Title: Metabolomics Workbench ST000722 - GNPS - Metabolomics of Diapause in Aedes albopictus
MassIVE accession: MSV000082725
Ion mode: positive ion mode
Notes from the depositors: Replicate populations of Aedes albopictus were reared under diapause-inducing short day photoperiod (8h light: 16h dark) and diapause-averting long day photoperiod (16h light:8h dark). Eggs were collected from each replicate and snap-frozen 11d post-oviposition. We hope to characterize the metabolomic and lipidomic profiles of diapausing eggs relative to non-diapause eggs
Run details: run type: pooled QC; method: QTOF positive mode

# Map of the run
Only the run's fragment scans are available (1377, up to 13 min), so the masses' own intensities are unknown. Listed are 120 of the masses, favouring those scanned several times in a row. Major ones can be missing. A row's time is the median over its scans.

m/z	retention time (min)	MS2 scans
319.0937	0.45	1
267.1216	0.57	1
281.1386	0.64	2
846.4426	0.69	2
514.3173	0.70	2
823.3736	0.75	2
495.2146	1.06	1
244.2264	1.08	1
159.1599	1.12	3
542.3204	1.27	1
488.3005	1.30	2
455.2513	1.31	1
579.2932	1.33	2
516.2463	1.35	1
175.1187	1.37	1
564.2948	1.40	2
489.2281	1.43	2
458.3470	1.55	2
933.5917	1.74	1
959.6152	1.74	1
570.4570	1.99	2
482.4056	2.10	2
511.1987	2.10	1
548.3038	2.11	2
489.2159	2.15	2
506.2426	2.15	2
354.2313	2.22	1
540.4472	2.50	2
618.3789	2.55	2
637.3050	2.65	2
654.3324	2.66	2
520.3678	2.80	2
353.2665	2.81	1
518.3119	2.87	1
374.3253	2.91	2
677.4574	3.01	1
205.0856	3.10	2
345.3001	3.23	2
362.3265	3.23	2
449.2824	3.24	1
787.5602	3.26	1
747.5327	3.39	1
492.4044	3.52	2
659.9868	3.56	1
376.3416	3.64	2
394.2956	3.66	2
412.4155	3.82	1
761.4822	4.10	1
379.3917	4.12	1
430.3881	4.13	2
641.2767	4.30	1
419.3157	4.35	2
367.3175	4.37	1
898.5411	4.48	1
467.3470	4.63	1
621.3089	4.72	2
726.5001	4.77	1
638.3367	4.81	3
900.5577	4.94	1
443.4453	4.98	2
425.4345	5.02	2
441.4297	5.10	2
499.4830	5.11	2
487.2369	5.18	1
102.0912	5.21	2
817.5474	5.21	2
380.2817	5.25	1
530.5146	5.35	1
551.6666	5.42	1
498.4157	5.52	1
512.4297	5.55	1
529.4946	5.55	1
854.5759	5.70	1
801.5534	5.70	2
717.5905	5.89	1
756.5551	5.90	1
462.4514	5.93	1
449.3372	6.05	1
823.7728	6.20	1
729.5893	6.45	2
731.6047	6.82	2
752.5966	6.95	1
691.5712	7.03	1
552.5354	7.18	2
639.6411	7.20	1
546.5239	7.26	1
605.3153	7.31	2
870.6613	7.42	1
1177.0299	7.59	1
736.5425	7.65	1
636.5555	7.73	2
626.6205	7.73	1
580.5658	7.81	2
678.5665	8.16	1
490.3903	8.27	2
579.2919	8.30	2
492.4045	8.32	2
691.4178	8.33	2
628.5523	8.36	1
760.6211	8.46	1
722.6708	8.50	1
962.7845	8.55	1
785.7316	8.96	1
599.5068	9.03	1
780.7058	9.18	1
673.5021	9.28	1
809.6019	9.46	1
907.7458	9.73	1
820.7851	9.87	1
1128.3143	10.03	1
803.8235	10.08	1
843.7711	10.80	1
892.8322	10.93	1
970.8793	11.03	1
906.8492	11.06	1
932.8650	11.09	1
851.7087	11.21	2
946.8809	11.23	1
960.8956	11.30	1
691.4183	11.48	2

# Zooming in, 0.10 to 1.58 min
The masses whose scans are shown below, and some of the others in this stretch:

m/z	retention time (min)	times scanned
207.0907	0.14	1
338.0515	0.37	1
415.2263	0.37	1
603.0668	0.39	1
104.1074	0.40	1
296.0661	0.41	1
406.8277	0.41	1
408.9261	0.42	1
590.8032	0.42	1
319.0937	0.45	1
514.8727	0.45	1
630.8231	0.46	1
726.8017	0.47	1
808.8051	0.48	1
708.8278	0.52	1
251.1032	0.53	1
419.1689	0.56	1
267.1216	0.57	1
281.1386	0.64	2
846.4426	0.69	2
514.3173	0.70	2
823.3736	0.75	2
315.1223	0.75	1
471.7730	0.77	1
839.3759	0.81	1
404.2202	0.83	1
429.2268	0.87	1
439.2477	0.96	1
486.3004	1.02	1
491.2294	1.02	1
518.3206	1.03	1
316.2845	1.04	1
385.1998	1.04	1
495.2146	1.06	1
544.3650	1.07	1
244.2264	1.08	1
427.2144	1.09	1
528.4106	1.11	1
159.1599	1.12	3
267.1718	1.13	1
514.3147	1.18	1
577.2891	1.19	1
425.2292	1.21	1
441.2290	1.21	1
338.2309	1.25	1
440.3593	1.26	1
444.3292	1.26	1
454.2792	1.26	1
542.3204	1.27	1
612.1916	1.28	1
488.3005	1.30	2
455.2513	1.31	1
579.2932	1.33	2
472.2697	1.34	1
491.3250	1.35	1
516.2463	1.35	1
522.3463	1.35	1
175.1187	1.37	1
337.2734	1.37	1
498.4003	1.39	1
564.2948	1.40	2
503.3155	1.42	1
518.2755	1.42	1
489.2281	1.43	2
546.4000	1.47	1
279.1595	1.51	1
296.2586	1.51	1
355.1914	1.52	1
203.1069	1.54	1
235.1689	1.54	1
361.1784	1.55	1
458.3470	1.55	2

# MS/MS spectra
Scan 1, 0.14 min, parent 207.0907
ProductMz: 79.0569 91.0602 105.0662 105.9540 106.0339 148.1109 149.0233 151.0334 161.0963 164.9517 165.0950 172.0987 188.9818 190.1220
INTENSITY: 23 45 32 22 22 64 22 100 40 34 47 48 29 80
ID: No formula scored well. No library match.

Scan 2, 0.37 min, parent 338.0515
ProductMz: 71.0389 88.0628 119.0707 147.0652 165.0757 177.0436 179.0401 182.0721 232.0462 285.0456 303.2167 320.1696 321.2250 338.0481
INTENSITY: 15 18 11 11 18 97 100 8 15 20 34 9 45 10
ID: Small ions: 119.0707 C5H11O3+. No formula scored well. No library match.

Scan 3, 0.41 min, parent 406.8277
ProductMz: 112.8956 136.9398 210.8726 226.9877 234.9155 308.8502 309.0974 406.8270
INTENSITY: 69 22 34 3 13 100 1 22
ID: Likely inorganic or metal-containing ion.

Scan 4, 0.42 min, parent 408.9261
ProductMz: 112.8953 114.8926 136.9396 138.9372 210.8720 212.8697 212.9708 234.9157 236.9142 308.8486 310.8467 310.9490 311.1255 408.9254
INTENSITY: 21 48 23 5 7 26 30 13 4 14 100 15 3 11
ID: Likely inorganic or metal-containing ion.

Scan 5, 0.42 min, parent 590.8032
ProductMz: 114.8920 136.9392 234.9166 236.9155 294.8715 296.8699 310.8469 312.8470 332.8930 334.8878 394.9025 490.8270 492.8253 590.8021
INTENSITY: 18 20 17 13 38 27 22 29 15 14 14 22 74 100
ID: Likely inorganic or metal-containing ion.

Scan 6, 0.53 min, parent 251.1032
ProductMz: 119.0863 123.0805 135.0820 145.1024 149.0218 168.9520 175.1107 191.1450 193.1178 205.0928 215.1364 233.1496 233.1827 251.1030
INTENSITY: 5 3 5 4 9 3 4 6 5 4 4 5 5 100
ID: Small ions: 123.0805 C8H11O+, 119.0863 C9H11+. No formula scored well. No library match.

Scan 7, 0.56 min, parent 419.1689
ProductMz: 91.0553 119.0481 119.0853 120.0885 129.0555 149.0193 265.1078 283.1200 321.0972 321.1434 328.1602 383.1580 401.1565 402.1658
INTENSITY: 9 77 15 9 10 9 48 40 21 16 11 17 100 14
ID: Tentative formulas, best first: C21H22F3N4O2+, score 0.87; C21H24N4NaO4+, score 0.09. The first would be C21H21F3N4O2 as [M+H]+. If C21H22F3N4O2+: assigned product ions: 401.1565 C21H20F3N4O+, 328.1602 C19H20F2N3+, 283.1200 C15H15N4O2+, 149.0193 C9H3F2+, 119.0853 C9H11+, 91.0553 C4H8FO+. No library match.

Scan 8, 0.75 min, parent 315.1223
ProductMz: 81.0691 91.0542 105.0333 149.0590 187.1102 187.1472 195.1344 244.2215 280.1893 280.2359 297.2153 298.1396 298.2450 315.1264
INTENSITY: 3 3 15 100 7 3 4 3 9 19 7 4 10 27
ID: [M+H]+ of C18H18O5; best candidate, uncertain: Diethylene glycol dibenzoate, O=C(OCCOCCOC(=O)c1ccccc1)c1ccccc1. This scan alone may not settle the call.
Peak assignments: 105.0333: C7H5O+; 149.0590: C9H9O2+
Structure candidates for C18H18O5 [M+H]+, most likely first: 56% Diethylene glycol dibenzoate, O=C(OCCOCCOC(=O)c1ccccc1)c1ccccc1; 44% other

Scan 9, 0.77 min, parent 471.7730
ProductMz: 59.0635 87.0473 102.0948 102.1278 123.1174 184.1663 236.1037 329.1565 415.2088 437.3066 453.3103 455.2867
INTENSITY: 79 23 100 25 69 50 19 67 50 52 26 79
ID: Small ions: 123.1174 C9H15+, 102.1278 C6H16N+. No formula scored well. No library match.

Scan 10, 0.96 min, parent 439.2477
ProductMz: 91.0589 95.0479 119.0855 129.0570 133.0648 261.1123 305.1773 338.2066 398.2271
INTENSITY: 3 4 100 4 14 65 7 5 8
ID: Best ion formula, uncertain: C27H35O5+.
Peak assignments: 119.0855: C9H11+; 133.0648: C9H9O+; 261.1123: C15H17O4+

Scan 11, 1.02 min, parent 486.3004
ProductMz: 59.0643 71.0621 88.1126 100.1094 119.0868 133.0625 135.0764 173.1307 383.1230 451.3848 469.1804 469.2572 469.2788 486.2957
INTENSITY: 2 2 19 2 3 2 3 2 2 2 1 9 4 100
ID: Small ions: 88.1126 C5H14N+. No formula scored well. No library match.

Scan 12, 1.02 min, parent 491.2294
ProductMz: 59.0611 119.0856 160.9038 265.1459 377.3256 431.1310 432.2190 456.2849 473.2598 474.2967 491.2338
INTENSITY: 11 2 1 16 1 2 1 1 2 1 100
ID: Small ions: 119.0856 C9H11+, 59.0611 C2H7N2+. No formula scored well. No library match.

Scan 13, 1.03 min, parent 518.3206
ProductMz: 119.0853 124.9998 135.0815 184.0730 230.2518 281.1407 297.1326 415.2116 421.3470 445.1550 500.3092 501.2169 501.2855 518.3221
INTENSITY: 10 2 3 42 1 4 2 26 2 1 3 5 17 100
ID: Best ion formula, uncertain: C24H50NNaO7P+. The call may need more than this one scan.
Peak assignments: 119.0853: C9H11+; 500.3092: C24H48NNaO6P+; 518.3221: precursor

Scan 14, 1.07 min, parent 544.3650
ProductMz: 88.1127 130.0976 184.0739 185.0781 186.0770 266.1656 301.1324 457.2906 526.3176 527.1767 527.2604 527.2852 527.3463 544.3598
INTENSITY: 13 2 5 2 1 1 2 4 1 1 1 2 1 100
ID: Small ions: 88.1127 C5H14N+. No formula scored well. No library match.

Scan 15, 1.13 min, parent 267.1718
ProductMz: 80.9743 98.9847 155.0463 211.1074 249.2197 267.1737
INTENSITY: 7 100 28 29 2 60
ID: Tentative formulas, best first: C12H28O4P+, score 0.55. The first would be C12H27O4P as [M+H]+. If C12H28O4P+: assigned ions: 155.0463 C4H12O4P+, 98.9847 H4O4P+, 80.9743 H2O3P+. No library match.

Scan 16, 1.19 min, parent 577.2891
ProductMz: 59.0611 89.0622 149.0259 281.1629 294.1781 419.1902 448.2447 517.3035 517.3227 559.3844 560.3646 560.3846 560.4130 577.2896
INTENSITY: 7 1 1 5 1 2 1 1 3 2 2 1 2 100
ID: Neutral losses: C5H7NO3 to 448.2447. Small ions: 59.0611 C2H7N2+. No formula scored well. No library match.

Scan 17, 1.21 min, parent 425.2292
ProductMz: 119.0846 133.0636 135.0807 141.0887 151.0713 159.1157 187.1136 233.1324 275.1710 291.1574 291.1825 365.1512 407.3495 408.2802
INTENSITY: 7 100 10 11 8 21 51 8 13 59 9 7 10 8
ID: Small ions: 135.0807 C9H11O+, 119.0846 C9H11+. No formula scored well. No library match.

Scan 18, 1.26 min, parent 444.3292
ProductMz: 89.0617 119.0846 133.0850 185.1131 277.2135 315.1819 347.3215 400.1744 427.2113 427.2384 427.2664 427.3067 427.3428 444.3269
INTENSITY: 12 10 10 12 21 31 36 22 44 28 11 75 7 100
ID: Best ion formula, uncertain: C24H46NO6+. This scan alone may not settle the call.

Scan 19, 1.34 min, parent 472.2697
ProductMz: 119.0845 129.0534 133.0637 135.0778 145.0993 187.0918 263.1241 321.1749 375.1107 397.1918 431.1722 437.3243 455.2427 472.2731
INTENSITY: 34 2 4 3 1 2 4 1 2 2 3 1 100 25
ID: Neutral losses: NH3 to 455.2427. Small ions: 119.0845 C9H11+. No formula scored well. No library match.

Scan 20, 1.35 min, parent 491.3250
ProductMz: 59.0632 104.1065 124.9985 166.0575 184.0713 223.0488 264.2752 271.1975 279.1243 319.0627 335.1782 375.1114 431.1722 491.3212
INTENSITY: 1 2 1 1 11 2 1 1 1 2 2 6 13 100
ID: Small ions: 104.1065 C5H14NO+. No formula scored well. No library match.

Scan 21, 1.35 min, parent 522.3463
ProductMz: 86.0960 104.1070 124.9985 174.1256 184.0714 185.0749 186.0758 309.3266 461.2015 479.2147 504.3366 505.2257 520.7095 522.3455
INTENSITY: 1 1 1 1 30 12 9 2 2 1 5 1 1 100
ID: Best ion formula, uncertain: C26H51NO7P+. The selected precursor is its M+2 isotope peak.

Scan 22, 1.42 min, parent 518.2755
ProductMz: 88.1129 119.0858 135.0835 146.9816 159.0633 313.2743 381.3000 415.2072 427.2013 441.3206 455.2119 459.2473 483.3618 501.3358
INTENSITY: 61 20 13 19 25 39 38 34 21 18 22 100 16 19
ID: Small ions: 119.0858 C9H11+, 88.1129 C5H14N+. No formula scored well. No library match.

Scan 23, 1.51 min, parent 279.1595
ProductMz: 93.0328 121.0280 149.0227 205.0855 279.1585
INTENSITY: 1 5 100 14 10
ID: C16H23O4+; most likely C16H22O4 as [M+H]+. No structure assigned.
Peak assignments: 121.0280: C7H5O2+; 149.0227: C8H5O3+; 205.0855: C12H13O3+; 279.1585: precursor
Structure candidates for C16H22O4 [M+H]+, most likely first: 32% Dibutyl phthalate, CCCCOC(=O)c1ccccc1C(=O)OCCCC; 11% Octyl hydrogen phthalate, CCCCCCCCOC(=O)c1ccccc1C(=O)O; 8% Butyl isobutyl phthalate, CCCCOC(=O)c1ccccc1C(=O)OCC(C)C; 7% Diisobutyl phthalate, CC(C)COC(=O)c1ccccc1C(=O)OCC(C)C; 42% other

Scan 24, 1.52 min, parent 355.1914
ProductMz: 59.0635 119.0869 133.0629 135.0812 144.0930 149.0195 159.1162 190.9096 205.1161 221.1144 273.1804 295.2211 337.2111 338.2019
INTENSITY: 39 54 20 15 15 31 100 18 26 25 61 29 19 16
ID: Small ions: 159.1162 C12H15+, 135.0812 C9H11O+. No formula scored well. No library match.

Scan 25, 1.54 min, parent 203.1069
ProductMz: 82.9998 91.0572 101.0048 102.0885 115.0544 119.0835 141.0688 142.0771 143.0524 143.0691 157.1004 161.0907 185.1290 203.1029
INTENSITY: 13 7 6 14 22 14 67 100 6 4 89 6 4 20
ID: Best ion formula, uncertain: C13H15O2+. The call may need more than this one scan.
Peak assignments: 115.0544: C9H7+; 142.0771: C11H10+•; 157.1004: C12H13+

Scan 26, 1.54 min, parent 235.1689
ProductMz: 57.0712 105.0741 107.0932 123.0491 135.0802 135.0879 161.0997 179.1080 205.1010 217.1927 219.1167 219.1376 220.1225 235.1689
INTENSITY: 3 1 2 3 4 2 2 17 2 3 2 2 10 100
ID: The ion is C15H23O2+.

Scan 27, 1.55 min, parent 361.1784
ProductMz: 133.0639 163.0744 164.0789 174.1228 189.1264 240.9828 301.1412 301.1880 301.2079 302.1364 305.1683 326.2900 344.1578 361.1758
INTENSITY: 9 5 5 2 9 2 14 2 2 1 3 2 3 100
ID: Best ion formula, uncertain: C22H26NaO3+. This ion alone may not settle the call.

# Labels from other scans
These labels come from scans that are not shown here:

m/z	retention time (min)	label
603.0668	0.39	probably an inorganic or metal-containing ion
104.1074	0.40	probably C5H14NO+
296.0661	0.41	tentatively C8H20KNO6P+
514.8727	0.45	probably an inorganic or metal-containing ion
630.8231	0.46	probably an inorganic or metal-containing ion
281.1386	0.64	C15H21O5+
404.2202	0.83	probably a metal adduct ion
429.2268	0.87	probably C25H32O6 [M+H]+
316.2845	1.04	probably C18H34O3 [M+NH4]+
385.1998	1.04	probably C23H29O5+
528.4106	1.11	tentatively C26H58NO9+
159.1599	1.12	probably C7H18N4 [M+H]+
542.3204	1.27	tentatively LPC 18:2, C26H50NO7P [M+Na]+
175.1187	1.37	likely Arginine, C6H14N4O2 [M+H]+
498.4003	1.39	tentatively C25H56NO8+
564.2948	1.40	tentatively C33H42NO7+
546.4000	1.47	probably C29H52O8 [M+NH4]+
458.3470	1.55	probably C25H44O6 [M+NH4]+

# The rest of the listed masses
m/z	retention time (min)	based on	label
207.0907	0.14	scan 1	no label
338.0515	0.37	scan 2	no label
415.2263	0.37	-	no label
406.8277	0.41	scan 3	probably an inorganic or metal-containing ion
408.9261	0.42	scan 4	probably an inorganic or metal-containing ion
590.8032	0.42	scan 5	probably an inorganic or metal-containing ion
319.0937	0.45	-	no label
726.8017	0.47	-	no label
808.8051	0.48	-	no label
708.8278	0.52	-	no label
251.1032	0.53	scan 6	no label
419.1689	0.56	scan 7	no label
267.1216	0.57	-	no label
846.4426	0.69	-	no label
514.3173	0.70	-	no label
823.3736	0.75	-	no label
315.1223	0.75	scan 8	tentatively Diethylene glycol dibenzoate, C18H18O5 [M+H]+, usually a lab contaminant
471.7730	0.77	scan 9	no label
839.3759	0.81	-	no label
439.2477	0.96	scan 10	tentatively C27H35O5+
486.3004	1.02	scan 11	no label
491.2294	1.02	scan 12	no label
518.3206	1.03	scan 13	tentatively C24H50NNaO7P+
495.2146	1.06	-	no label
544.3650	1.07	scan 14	no label
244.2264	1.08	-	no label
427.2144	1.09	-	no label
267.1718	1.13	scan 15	no label
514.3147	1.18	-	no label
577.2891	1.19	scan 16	no label
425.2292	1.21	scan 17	no label
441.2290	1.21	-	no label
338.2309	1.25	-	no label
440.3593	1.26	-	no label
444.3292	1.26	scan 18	tentatively C24H46NO6+
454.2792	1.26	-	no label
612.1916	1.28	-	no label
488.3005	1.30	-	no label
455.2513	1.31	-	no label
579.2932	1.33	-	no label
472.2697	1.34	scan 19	no label
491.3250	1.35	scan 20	no label
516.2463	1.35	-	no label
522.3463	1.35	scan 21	perhaps an isotope peak of C26H51NO7P+
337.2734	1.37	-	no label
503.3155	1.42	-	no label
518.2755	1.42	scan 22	no label
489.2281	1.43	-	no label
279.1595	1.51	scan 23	probably C16H22O4 [M+H]+
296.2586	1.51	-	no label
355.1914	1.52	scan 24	no label
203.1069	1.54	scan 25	tentatively C13H15O2+
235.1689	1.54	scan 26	probably C15H23O2+
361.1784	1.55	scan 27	tentatively C22H26NaO3+